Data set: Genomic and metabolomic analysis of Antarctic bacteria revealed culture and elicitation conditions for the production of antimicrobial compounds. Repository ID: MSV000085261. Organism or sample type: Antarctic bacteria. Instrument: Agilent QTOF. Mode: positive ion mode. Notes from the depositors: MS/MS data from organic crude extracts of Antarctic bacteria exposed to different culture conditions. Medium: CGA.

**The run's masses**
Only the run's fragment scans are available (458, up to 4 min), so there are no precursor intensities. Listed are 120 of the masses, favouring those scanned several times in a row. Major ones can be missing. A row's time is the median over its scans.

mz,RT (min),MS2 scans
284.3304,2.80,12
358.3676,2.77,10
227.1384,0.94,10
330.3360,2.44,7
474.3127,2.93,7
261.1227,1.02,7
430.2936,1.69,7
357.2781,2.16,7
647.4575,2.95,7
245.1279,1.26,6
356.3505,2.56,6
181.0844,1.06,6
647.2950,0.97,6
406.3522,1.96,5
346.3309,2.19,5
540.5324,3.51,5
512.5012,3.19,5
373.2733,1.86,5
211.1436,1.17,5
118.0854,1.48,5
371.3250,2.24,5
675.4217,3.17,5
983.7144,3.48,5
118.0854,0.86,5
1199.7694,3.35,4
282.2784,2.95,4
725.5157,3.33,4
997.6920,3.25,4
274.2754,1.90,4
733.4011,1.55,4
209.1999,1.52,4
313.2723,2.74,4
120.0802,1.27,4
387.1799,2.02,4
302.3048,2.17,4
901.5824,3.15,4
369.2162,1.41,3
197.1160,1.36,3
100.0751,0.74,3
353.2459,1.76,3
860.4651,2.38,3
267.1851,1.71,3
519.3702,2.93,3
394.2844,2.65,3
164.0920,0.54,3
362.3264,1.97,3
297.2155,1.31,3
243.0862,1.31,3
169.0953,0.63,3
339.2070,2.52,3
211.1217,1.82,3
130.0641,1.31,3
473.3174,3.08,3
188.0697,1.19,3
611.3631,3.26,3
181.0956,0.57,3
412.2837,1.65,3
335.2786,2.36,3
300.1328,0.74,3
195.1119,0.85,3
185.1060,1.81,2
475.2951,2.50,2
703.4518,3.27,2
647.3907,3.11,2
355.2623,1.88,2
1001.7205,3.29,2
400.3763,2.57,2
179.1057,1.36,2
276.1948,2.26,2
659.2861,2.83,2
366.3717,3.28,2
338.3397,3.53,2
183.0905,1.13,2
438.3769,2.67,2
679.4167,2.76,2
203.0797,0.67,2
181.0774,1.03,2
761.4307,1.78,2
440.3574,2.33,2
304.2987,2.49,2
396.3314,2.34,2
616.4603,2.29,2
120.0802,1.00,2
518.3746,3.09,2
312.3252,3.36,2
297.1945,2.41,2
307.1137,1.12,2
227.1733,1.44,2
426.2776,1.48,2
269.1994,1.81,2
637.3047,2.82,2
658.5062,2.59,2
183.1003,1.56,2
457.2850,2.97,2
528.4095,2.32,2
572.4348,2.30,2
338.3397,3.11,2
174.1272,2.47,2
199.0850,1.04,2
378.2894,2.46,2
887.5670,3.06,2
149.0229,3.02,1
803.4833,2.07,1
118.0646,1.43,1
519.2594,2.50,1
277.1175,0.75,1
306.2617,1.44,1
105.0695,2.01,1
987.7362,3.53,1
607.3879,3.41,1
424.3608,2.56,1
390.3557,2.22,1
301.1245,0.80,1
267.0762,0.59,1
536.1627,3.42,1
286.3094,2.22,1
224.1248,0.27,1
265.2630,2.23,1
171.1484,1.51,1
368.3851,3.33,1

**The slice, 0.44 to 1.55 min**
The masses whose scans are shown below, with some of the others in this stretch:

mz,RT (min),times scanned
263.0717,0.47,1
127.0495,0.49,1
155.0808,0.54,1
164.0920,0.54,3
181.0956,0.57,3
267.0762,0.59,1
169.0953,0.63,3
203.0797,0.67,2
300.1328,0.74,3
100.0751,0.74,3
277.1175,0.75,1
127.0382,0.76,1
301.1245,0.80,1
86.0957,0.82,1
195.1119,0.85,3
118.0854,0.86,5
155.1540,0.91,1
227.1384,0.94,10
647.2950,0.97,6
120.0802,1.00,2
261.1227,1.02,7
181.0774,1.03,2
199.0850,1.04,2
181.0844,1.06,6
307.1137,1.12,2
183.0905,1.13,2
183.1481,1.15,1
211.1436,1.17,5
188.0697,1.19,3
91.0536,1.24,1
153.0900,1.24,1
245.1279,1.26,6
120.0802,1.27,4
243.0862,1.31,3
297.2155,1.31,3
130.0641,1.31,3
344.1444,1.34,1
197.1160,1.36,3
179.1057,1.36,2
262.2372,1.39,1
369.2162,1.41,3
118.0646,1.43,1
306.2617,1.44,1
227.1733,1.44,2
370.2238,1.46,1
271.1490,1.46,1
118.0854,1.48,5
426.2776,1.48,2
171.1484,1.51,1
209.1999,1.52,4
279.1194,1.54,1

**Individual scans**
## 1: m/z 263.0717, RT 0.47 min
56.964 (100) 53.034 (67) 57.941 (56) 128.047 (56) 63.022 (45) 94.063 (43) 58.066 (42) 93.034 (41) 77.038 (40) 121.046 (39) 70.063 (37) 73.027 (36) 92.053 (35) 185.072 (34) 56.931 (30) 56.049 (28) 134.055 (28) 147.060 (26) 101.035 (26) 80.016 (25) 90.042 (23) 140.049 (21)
By mass alone: 73.027 C3H5O2+, 58.066 C3H8N+, 56.049 C3H6N+.

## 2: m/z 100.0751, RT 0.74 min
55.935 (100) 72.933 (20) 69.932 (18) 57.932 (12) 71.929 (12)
Tentative composition C5H10NO+. Some main peaks are unassigned, so the spectrum may be mixed.

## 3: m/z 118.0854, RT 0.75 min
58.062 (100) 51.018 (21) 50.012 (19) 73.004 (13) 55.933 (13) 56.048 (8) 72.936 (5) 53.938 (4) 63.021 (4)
The ion is C5H12NO2+. This scan alone may not settle the call. Some main peaks are unassigned, so the spectrum may be mixed.

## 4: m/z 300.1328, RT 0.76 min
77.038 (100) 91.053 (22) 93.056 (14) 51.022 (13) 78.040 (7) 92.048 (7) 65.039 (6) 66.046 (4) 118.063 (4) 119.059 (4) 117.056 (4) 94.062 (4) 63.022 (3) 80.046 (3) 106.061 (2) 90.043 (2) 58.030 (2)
C16H18N3O3+; most likely C16H17N3O3 as [M+H]+. No structure assigned.
Peaks:
- 51.022 = C4H3+
- 65.039 = C5H5+
- 77.038 = C6H5+
- 91.053 = C7H7+
- 92.048 = C6H6N+

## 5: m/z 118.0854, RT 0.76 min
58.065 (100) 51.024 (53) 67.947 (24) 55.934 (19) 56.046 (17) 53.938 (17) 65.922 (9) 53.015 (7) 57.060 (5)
The ion is C5H12NO2+. This scan alone may not settle the call.
Peaks:
- 51.024 = C4H3+
- 58.065 = C3H8N+ loss of C2H4O2

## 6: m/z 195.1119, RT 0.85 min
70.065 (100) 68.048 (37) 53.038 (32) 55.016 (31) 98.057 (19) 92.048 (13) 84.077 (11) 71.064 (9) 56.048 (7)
[M+H]+ of C10H14N2O2; probably O=C1C2CCCN2C(=O)C2CCCN12 or a near isomer.
Peaks:
- 53.038 = C4H5+ loss of C6H10N2O2
- 56.048 = C3H6N+ loss of C7H9NO2
- 68.048 = C4H6N+ loss of C6H9NO2
- 70.065 = C4H8N+ loss of C6H7NO2
- 92.048 = C6H6N+ loss of C4H9NO2

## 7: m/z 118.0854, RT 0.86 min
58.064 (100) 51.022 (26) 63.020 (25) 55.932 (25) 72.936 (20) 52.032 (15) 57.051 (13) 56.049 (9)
The ion is C5H12NO2+. This scan alone may not settle the call.
Peaks:
- 51.022 = C4H3+
- 56.049 = C3H6N+ loss of C2H6O2
- 58.064 = C3H8N+ loss of C2H4O2

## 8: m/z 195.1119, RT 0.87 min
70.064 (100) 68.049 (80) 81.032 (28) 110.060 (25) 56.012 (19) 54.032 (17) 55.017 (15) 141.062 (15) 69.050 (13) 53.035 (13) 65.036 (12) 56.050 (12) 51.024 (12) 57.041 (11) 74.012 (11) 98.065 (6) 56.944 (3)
Tentatively O=C1C2CCCN2C(=O)C2CCCN12 or a related isomer (C10H14N2O2, [M+H]+).
Peaks:
- 51.024 = C4H3+ loss of C6H12N2O2
- 54.032 = C3H4N+ loss of C7H11NO2
- 55.017 = C3H3O+ loss of C7H12N2O
- 56.012 = C2H2NO+ loss of C8H13NO
- 56.050 = C3H6N+ loss of C7H9NO2
- 68.049 = C4H6N+ loss of C6H9NO2
- 70.064 = C4H8N+ loss of C6H7NO2
- 81.032 = C5H5O+ loss of C5H10N2O
- 110.060 = C6H8NO+ loss of C4H7NO

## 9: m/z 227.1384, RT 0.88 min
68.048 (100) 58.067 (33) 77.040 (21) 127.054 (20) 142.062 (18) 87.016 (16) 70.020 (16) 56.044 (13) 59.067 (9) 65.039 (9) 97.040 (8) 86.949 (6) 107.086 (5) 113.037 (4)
C11H19N2O3+; most likely C11H18N2O3 as [M+H]+. No structure assigned. This scan alone may not settle the call.
Structure candidates for C11H18N2O3 [M+H]+, most likely first:
- cyclo(L-Leu-L-4-Hyp), CC(C)CC1NC(=O)C2CC(O)CN2C1=O, p=7%
- CC(C)CC1NC(=O)C2C(O)CCN2C1=O, p=3%
- none of these, p=90%
Peaks:
- 65.039 = C5H5+ loss of C6H14N2O3
- 68.048 = C4H6N+ loss of C7H13NO3
- 77.040 = C6H5+ loss of C5H14N2O3
- 97.040 = C4H5N2O+ loss of C7H14O2
- 107.086 = C8H11+ loss of C3H8N2O3
- 127.054 = C10H7+

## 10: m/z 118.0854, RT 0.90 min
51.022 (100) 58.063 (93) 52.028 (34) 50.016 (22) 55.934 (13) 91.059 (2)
The ion is C5H12NO2+. This scan alone may not settle the call. Some main peaks are unassigned, so the spectrum may be mixed.

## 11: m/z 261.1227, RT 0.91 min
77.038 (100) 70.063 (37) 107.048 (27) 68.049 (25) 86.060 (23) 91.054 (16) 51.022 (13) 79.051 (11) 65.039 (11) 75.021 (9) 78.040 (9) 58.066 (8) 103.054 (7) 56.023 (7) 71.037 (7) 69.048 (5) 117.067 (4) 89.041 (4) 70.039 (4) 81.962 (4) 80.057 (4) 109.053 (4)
Tentatively cyclo(tyrosyl-prolyl), O=C1NC(Cc2ccc(O)cc2)C(=O)N2CCCC12 or a related isomer (C14H16N2O3, [M+H]+).
Peaks:
- 51.022 = C4H3+
- 58.066 = C3H8N+
- 65.039 = C5H5+ loss of C9H12N2O3
- 68.049 = C4H6N+ loss of C10H11NO3
- 70.063 = C4H8N+ loss of C10H9NO3
- 77.038 = C6H5+ loss of C8H12N2O3
- 86.060 = C4H8NO+ loss of C10H9NO2
- 91.054 = C7H7+ loss of C7H10N2O3
- 103.054 = C8H7+ loss of C6H10N2O3
- 107.048 = C7H7O+ loss of C7H10N2O2
- 117.067 = C4H9N2O2+ loss of C10H8O

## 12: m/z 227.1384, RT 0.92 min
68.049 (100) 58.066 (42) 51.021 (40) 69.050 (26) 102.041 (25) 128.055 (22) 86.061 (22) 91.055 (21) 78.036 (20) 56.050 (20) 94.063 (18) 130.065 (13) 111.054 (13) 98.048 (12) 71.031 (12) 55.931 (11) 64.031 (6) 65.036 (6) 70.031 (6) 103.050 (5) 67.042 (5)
C11H19N2O3+; most likely C11H18N2O3 as [M+H]+. No structure assigned. This scan alone may not settle the call.
Structure candidates for C11H18N2O3 [M+H]+, most likely first:
- CC(C)CC1NC(=O)C2C(O)CCN2C1=O, p=9%
- cyclo(L-Leu-L-4-Hyp), CC(C)CC1NC(=O)C2CC(O)CN2C1=O, p=8%
- CCC(C)C1NC(=O)C2C(O)CCN2C1=O, p=6%
- CCC(C)C1NC(=O)C2CC(O)CN2C1=O, p=3%
- none of these, p=74%
Peaks:
- 56.050 = C3H6N+ loss of C8H13NO3
- 58.066 = C3H8N+ loss of C8H11NO3
- 68.049 = C4H6N+ loss of C7H13NO3
- 86.061 = C4H8NO+ loss of C7H11NO2
- 91.055 = C7H7+ loss of C4H12N2O3
- 103.050 = C3H7N2O2+ loss of C8H12O
- 111.054 = C5H7N2O+ loss of C6H12O2
- 130.065 = C9H8N+

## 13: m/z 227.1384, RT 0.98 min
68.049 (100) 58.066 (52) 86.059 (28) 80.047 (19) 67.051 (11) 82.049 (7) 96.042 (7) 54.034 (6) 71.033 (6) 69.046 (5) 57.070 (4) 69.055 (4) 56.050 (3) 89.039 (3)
Tentatively cyclo(L-Leu-L-4-Hyp), CC(C)CC1NC(=O)C2CC(O)CN2C1=O or a related isomer (C11H18N2O3, [M+H]+).
Structure candidates for C11H18N2O3 [M+H]+, most likely first:
- cyclo(L-Leu-L-4-Hyp), CC(C)CC1NC(=O)C2CC(O)CN2C1=O, p=22%
- CC(C)CC1NC(=O)C2C(O)CCN2C1=O, p=6%
- CCC(C)C1NC(=O)C2CC(O)CN2C1=O, p=4%
- CCC(C)C1NC(=O)C2C(O)CCN2C1=O, p=4%
- none of these, p=64%
Peaks:
- 54.034 = C3H4N+ loss of C8H15NO3
- 58.066 = C3H8N+ loss of C8H11NO3
- 68.049 = C4H6N+ loss of C7H13NO3
- 86.059 = C4H8NO+ loss of C7H11NO2

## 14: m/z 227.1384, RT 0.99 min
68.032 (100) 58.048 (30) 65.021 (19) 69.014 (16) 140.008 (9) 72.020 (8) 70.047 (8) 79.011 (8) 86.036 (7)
Tentative composition C11H19N2O3+. This scan alone may not settle the call. Some main peaks are unassigned, so the spectrum may be mixed.

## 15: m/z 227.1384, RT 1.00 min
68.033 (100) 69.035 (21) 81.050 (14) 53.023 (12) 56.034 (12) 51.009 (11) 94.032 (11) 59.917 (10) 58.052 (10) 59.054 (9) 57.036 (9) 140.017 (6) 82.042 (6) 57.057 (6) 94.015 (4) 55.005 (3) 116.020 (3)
Tentative composition C11H19N2O3+. This scan alone may not settle the call.

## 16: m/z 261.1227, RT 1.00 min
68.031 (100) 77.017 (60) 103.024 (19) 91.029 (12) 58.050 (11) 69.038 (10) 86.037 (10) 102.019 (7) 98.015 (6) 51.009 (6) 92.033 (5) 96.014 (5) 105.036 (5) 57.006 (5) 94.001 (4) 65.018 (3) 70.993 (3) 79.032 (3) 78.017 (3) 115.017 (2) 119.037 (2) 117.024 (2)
The ion is C14H17N2O3+. This scan alone may not settle the call. Some main peaks are unassigned, so the spectrum may be mixed.

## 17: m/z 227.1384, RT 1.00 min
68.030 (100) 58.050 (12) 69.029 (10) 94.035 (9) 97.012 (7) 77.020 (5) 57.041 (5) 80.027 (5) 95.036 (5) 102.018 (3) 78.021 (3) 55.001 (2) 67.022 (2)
Tentative composition C11H19N2O3+. This scan alone may not settle the call. Some main peaks are unassigned, so the spectrum may be mixed.

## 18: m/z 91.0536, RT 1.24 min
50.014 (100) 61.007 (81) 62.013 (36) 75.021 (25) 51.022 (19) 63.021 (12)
Tentative composition C7H7+.
Peaks:
- 51.022 = C4H3+ loss of C3H4
- 63.021 = C5H3+ loss of C2H4

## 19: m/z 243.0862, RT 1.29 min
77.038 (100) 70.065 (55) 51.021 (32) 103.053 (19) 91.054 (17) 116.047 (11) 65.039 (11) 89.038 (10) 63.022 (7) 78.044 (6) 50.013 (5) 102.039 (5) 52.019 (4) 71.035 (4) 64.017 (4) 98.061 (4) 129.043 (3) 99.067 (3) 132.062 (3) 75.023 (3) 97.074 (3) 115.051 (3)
Tentative: lumichrome (C12H10N4O2, [M+H]+), Cc1cc2nc3[nH]c(=O)[nH]c(=O)c3nc2cc1C, or a close isomer.
Peaks:
- 51.021 = C4H3+ loss of C8H8N4O2
- 52.019 = C3H2N+ loss of C9H9N3O2
- 63.022 = C5H3+ loss of C7H8N4O2
- 65.039 = C5H5+ loss of C7H6N4O2
- 77.038 = C6H5+ loss of C6H6N4O2
- 89.038 = C7H5+ loss of C5H6N4O2
- 91.054 = C7H7+ loss of C5H4N4O2
- 103.053 = C8H7+ loss of C4H4N4O2
- 129.043 = C8H5N2+ loss of C4H6N2O2

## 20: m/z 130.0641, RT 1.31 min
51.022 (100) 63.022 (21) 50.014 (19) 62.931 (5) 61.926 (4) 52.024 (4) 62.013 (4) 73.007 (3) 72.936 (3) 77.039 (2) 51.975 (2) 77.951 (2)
Tentative: Quinoline (C9H7N, [M+H]+), c1ccc2ncccc2c1, or a close isomer.
Peaks:
- 51.022 = C4H3+ loss of C5H5N
- 63.022 = C5H3+ loss of C4H5N
- 77.039 = C6H5+ loss of C3H3N

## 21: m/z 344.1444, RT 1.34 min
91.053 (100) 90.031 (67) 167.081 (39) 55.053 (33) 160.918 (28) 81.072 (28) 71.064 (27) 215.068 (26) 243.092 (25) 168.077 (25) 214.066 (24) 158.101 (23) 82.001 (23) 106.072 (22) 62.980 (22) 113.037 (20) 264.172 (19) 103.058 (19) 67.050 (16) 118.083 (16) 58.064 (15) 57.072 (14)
Tentative composition C19H22NO5+. This scan alone may not settle the call. Some main peaks are unassigned, so the spectrum may be mixed.

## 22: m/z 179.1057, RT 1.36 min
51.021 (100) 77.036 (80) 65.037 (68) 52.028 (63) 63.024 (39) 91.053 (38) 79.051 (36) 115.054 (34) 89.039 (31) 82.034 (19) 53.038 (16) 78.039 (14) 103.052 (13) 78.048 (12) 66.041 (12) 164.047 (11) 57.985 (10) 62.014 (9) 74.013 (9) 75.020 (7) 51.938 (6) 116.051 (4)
The ion is C11H15O2+.
Peaks:
- 51.021 = C4H3+ loss of C7H12O2
- 53.038 = C4H5+ loss of C7H10O2
- 63.024 = C5H3+ loss of C6H12O2
- 65.037 = C5H5+ loss of C6H10O2
- 89.039 = C7H5+ loss of C4H10O2
- 91.053 = C7H7+ loss of C4H8O2
- 115.054 = C9H7+

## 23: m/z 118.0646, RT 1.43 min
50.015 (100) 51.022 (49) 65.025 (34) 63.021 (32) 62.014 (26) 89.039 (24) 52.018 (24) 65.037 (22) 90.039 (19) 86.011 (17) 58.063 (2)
The ion is C8H8N+.
Peaks:
- 51.022 = C4H3+ loss of C4H5N
- 65.037 = C5H5+ loss of C3H3N
- 89.039 = C7H5+ loss of CH3N

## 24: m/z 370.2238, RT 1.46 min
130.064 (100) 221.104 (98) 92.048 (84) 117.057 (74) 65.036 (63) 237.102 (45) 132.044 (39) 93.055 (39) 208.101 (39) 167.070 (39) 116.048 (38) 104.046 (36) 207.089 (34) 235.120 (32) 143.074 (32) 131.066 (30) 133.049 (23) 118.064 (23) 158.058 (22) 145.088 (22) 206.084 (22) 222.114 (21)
Tentative composition C19H32NO6+. This spectrum alone may not be enough to confirm it.
Peaks:
- 93.055 = C3H9O3+
- 133.049 = C5H9O4+
- 158.058 = C10H8NO+
- 167.070 = C9H11O3+

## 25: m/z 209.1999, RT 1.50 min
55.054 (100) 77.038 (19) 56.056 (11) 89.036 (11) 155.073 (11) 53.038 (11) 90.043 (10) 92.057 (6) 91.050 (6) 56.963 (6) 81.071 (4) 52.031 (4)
The ion is C13H25N2+.
Structure candidates for C13H24N2 [M+H]+, most likely first:
- N,N'-dicyclohexylmethanimidamide, C(=NC1CCCCC1)NC1CCCCC1, p=14%
- none of these, p=86%
Peaks:
- 53.038 = C4H5+ loss of C9H20N2
- 55.054 = C4H7+ loss of C9H18N2
- 77.038 = C6H5+
- 81.071 = C6H9+ loss of C7H16N2

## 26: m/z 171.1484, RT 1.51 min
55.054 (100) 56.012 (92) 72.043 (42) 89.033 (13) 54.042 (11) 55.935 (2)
C9H19N2O+; most likely C9H18N2O as [M+H]+. No structure assigned.
Structure candidates for C9H18N2O [M+H]+, most likely first:
- 3-Cyclohexyl-1,1-dimethylurea, CN(C)C(=O)NC1CCCCC1, p=21%
- none of these, p=79%
Peaks:
- 55.054 = C4H7+ loss of C5H12N2O
- 56.012 = C2H2NO+ loss of C7H17N
- 72.043 = C3H6NO+ loss of C6H13N

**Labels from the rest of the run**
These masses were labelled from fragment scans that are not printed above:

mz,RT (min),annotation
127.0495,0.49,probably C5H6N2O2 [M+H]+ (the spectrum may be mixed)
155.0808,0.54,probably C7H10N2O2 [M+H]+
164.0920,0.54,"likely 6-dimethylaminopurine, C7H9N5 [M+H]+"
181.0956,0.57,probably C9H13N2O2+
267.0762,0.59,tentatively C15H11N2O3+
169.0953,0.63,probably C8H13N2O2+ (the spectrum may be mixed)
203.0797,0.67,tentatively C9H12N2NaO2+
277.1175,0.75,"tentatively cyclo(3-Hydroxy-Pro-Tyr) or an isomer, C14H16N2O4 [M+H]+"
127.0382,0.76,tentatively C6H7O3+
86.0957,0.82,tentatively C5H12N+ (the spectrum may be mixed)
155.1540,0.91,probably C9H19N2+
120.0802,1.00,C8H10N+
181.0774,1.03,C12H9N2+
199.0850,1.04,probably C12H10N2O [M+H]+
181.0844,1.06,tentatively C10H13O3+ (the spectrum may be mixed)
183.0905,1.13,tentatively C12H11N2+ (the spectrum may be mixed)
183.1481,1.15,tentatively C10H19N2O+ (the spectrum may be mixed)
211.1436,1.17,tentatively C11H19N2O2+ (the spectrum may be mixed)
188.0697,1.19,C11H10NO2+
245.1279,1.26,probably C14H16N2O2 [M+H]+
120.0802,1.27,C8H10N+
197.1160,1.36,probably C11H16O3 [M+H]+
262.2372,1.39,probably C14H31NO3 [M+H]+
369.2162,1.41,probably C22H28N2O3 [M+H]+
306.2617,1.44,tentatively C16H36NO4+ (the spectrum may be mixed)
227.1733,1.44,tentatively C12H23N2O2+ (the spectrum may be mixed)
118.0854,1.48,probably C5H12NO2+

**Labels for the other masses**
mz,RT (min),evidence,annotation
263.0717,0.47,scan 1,no label
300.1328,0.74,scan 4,probably C16H17N3O3 [M+H]+
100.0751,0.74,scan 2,tentatively C5H10NO+ (the spectrum may be mixed)
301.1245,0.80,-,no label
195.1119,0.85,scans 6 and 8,"likely O=C1C2CCCN2C(=O)C2CCCN12 or an isomer, C10H14N2O2 [M+H]+"
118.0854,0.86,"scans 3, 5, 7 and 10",probably C5H12NO2+ (the spectrum may be mixed)
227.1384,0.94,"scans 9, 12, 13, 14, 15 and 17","tentatively cyclo(L-Leu-L-4-Hyp) or an isomer, C11H18N2O3 [M+H]+"
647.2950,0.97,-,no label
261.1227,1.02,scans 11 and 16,"tentatively cyclo(tyrosyl-prolyl) or an isomer, C14H16N2O3 [M+H]+"
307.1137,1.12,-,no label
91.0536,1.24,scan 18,tentatively C7H7+
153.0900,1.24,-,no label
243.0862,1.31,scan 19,"tentatively lumichrome or an isomer, C12H10N4O2 [M+H]+"
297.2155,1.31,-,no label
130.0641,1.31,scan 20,"tentatively Quinoline or an isomer, C9H7N [M+H]+"
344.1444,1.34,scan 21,tentatively C19H22NO5+ (the spectrum may be mixed)
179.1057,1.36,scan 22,C11H15O2+
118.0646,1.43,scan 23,C8H8N+
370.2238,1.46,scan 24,tentatively C19H32NO6+
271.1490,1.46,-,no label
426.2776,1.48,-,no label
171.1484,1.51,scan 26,probably C9H18N2O [M+H]+
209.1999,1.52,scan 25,C13H25N2+
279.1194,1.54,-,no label